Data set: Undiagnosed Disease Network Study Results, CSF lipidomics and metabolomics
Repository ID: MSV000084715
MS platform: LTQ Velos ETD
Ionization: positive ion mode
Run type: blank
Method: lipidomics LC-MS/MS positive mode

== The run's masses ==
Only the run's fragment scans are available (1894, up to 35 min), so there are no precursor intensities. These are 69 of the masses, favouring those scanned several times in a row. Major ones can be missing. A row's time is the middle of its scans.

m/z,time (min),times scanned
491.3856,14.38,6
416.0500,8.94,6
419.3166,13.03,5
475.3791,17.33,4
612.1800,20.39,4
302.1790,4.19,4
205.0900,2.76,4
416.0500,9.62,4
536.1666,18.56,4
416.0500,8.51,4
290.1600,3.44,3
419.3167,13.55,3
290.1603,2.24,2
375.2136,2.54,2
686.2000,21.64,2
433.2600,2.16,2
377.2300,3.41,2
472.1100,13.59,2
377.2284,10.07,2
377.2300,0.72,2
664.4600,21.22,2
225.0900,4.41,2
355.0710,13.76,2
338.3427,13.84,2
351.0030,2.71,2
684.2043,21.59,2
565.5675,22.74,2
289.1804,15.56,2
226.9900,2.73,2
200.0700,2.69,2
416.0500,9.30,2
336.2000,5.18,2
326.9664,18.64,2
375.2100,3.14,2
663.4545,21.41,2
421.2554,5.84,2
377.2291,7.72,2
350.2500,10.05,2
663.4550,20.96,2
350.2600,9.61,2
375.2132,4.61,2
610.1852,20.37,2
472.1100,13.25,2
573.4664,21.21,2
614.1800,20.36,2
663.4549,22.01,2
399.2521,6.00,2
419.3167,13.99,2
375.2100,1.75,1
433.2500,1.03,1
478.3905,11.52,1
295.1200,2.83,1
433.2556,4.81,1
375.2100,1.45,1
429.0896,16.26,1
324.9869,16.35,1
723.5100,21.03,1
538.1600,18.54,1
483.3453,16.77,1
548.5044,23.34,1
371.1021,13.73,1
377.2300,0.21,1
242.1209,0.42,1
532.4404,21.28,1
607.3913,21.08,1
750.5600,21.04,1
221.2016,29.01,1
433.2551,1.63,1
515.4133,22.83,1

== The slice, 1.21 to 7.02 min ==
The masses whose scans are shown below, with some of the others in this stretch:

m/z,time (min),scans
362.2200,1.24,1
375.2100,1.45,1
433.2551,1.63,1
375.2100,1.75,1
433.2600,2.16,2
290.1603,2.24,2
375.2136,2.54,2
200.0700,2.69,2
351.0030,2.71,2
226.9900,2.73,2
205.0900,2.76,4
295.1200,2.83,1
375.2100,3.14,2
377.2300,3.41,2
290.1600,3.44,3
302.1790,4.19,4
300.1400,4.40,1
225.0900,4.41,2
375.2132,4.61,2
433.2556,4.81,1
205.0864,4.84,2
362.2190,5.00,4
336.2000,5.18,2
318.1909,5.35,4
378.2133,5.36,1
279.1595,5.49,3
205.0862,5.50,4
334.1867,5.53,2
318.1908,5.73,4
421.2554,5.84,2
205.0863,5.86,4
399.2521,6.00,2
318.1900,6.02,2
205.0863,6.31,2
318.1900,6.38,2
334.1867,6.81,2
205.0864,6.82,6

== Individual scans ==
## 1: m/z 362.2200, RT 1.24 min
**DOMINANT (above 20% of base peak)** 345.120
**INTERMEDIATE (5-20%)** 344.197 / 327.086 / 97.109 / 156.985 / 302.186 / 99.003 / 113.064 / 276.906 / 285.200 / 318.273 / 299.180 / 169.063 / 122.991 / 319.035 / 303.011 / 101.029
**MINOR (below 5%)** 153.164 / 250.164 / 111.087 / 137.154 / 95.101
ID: Ion formula probably C17H32NO7+. This scan alone may not settle the call. Some main peaks are unassigned, so the spectrum may be mixed.

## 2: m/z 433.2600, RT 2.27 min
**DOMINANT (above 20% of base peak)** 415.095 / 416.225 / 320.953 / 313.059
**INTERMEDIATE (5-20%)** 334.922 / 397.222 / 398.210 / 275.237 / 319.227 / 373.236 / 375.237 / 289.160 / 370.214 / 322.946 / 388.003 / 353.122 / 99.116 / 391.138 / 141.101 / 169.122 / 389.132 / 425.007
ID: Losses from the precursor: C2H4O2 to 373.236. Fragments with one fitting formula: 99.116 C7H15+. No formula scored well. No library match.

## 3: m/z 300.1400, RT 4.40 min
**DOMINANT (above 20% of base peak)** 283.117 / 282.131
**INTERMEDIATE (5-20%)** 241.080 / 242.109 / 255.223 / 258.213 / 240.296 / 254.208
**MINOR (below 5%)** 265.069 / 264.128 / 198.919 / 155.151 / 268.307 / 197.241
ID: Losses from the precursor: H2O to 282.131. Formula candidates: C18H22NOS+ 0.70. If right, neutral C18H21NOS, [M+H]+. If C18H22NOS+: assigned product ions: 283.117 C18H19OS+, 282.131 C18H20NS+. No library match.

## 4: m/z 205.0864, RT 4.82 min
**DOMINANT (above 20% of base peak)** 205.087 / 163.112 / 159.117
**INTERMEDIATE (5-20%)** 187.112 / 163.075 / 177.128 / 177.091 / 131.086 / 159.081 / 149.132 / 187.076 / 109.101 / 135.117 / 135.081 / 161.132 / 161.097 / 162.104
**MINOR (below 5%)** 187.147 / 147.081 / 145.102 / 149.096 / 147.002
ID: Ion formula probably C12H13O3+. This scan alone may not settle the call.

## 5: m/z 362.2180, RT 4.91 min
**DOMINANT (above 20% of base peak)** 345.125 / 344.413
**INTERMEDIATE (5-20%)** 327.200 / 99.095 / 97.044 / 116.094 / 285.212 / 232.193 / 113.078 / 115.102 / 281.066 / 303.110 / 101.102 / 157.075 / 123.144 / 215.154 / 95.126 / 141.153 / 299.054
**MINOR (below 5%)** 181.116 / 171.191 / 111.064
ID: Ion formula C17H32NO7+; adduct and structure open. This scan alone may not settle the call. Some main peaks are unassigned, so the spectrum may be mixed.

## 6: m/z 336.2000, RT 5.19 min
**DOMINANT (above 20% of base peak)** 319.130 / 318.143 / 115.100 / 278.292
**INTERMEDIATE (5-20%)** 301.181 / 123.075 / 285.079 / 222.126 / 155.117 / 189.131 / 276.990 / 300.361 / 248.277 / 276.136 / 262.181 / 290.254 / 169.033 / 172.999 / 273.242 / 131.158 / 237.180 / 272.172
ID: Ion formula probably C15H30NO7+. Another ion of the same compound would help confirm this. Some main peaks are unassigned, so the spectrum may be mixed.

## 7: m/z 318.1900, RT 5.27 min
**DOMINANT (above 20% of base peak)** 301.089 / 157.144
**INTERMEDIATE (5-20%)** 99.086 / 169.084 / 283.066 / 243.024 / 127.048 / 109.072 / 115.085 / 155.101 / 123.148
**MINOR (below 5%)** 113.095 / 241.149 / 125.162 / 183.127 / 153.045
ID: Ion formula C15H28NO6+; adduct and structure open. This scan alone may not settle the call. Some main peaks are unassigned, so the spectrum may be mixed.

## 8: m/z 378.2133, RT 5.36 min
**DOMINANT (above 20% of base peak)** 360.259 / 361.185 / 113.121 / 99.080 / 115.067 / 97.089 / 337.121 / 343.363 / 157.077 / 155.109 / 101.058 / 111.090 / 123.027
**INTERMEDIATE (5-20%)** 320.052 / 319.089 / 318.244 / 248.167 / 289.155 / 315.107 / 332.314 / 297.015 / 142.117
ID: Losses from the precursor: NH3 to 361.185. No formula scored well. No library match.

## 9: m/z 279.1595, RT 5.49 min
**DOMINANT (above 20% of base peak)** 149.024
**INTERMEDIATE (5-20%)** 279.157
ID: Tentatively Dibutyl phthalate, CCCCOC(=O)c1ccccc1C(=O)OCCCC or a related isomer (C16H22O4, [M+H]+). Confidence 0.51. Class: Benzene and substituted derivatives.
Assigned peaks:
279.157 = C16H23O4+ precursor
149.024 = C8H5O3+

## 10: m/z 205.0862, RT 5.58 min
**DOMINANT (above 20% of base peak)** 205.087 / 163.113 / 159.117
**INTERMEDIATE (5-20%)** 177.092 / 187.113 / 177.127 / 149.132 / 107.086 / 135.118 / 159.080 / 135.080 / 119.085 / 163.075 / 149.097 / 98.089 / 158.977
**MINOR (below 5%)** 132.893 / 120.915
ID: Ion formula probably C12H13O3+. This scan alone may not settle the call.

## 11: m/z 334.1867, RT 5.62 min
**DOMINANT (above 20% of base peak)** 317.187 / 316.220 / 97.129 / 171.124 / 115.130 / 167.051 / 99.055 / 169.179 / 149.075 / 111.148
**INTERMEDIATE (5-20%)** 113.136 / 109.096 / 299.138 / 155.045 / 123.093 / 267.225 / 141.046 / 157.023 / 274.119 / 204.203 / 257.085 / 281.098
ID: Fragments with one fitting formula: 123.093 C7H11N2+. No formula scored well. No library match.

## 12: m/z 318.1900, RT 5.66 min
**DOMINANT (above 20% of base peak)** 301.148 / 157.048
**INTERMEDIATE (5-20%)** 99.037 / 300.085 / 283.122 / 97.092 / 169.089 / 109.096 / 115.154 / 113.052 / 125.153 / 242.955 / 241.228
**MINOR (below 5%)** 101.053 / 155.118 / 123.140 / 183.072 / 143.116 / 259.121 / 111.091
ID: Ion formula C15H28NO6+; adduct and structure open. This scan alone may not settle the call. Some main peaks are unassigned, so the spectrum may be mixed.

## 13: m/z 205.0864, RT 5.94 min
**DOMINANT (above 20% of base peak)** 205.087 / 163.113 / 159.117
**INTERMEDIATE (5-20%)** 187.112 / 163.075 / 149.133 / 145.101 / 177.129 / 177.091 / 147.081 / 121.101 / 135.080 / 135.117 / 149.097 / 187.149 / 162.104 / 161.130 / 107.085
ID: Ion formula probably C12H13O3+. This scan alone may not settle the call.

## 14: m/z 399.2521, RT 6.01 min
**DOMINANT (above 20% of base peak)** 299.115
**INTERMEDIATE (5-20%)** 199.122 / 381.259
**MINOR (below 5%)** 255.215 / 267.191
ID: Ion formula C18H40O7P+; adduct and structure open. This scan alone may not settle the call. Some main peaks are unassigned, so the spectrum may be mixed.

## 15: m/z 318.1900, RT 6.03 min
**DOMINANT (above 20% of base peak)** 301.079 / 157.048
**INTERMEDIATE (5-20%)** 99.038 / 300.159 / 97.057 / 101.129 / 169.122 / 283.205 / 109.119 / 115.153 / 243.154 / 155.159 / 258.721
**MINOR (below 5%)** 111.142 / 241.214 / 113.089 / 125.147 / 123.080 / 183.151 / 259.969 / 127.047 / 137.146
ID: Ion formula C15H28NO6+; adduct and structure open. This scan alone may not settle the call. Some main peaks are unassigned, so the spectrum may be mixed.

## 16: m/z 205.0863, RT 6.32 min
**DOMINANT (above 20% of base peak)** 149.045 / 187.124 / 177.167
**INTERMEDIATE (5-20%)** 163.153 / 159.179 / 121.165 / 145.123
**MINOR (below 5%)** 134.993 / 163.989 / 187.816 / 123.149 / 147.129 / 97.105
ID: Ion formula C12H13O3+; adduct and structure open. This scan alone may not settle the call. Some main peaks are unassigned, so the spectrum may be mixed.

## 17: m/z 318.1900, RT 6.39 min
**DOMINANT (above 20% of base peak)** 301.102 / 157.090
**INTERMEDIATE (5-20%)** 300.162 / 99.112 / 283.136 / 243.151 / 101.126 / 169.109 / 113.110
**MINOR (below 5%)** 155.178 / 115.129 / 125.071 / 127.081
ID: Ion formula C15H28NO6+; adduct and structure open. This scan alone may not settle the call. Some main peaks are unassigned, so the spectrum may be mixed.

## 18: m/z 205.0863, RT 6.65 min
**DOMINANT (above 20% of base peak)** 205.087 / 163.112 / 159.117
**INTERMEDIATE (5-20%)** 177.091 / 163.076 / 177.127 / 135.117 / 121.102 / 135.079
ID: Ion formula probably C12H13O3+. This scan alone may not settle the call.

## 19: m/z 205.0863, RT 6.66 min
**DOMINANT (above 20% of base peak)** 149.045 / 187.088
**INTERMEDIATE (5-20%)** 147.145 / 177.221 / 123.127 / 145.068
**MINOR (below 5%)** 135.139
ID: Reads as siloxane background ion. Confidence 0.95.

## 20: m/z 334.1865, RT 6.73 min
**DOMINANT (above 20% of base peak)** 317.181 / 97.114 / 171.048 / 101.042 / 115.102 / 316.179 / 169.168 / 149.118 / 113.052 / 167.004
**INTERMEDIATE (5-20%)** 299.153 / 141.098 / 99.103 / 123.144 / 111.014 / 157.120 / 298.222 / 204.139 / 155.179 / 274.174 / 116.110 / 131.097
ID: Fragments with one fitting formula: 155.179 C11H23+, 149.118 C7H17O3+. No formula scored well. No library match.

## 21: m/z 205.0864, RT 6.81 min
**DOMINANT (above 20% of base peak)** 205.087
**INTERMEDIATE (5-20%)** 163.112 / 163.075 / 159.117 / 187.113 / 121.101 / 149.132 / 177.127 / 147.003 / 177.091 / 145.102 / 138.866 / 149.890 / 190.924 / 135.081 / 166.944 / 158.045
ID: Ion formula probably C12H13O3+. This scan alone may not settle the call.

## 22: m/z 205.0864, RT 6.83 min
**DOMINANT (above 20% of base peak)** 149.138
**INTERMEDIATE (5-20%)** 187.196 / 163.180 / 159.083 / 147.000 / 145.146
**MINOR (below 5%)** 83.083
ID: Ion formula probably C12H13O3+. This scan alone may not settle the call. Some main peaks are unassigned, so the spectrum may be mixed.

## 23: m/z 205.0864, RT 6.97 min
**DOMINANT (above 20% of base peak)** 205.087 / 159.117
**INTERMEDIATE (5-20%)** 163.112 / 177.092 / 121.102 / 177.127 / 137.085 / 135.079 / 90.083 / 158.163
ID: Ion formula probably C12H13O3+. This scan alone may not settle the call.

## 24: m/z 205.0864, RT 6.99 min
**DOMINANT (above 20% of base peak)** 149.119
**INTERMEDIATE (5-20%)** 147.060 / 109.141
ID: Ion formula probably C12H13O3+. This scan alone may not settle the call. Some main peaks are unassigned, so the spectrum may be mixed.

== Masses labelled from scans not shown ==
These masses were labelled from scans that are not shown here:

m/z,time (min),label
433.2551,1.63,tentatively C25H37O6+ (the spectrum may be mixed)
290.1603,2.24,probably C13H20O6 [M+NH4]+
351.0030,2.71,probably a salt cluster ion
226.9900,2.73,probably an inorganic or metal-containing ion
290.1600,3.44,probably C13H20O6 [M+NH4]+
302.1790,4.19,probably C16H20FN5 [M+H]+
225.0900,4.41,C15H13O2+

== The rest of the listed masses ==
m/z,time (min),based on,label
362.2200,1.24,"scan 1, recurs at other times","tentatively C17H32NO7+ (the spectrum may be mixed) (perhaps background, or a peak's tail)"
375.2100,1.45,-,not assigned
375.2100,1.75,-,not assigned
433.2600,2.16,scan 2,not assigned
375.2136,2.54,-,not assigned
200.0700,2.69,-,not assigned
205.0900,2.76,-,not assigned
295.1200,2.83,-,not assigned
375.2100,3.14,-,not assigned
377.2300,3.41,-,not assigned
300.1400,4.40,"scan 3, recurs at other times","not assigned (perhaps background, or a peak's tail)"
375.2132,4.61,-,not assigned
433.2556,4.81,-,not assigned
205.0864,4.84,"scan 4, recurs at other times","tentatively C12H13O3+ (perhaps background, or a peak's tail)"
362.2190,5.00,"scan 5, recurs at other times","probably C17H32NO7+ (the spectrum may be mixed) (perhaps background, or a peak's tail)"
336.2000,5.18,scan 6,tentatively C15H30NO7+ (the spectrum may be mixed)
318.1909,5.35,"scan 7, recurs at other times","probably C15H28NO6+ (the spectrum may be mixed) (perhaps background, or a peak's tail)"
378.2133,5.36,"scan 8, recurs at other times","not assigned (perhaps background, or a peak's tail)"
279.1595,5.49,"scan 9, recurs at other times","tentatively Dibutyl phthalate or an isomer, C16H22O4 [M+H]+, usually a lab contaminant (perhaps background, or a peak's tail)"
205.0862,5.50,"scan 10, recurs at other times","tentatively C12H13O3+ (perhaps background, or a peak's tail)"
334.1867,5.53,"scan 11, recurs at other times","not assigned (perhaps background, or a peak's tail)"
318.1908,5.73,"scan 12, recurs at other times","probably C15H28NO6+ (the spectrum may be mixed) (perhaps background, or a peak's tail)"
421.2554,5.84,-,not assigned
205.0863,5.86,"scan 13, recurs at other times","tentatively C12H13O3+ (perhaps background, or a peak's tail)"
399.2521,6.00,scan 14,probably C18H40O7P+ (the spectrum may be mixed)
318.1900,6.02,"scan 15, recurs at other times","probably C15H28NO6+ (the spectrum may be mixed) (perhaps background, or a peak's tail)"
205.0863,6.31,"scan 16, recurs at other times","probably C12H13O3+ (the spectrum may be mixed) (perhaps background, or a peak's tail)"
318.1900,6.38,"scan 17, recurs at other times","probably C15H28NO6+ (the spectrum may be mixed) (perhaps background, or a peak's tail)"
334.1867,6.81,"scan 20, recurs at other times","not assigned (perhaps background, or a peak's tail)"
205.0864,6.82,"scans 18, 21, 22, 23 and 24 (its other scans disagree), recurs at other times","tentatively C12H13O3+ (perhaps background, or a peak's tail)"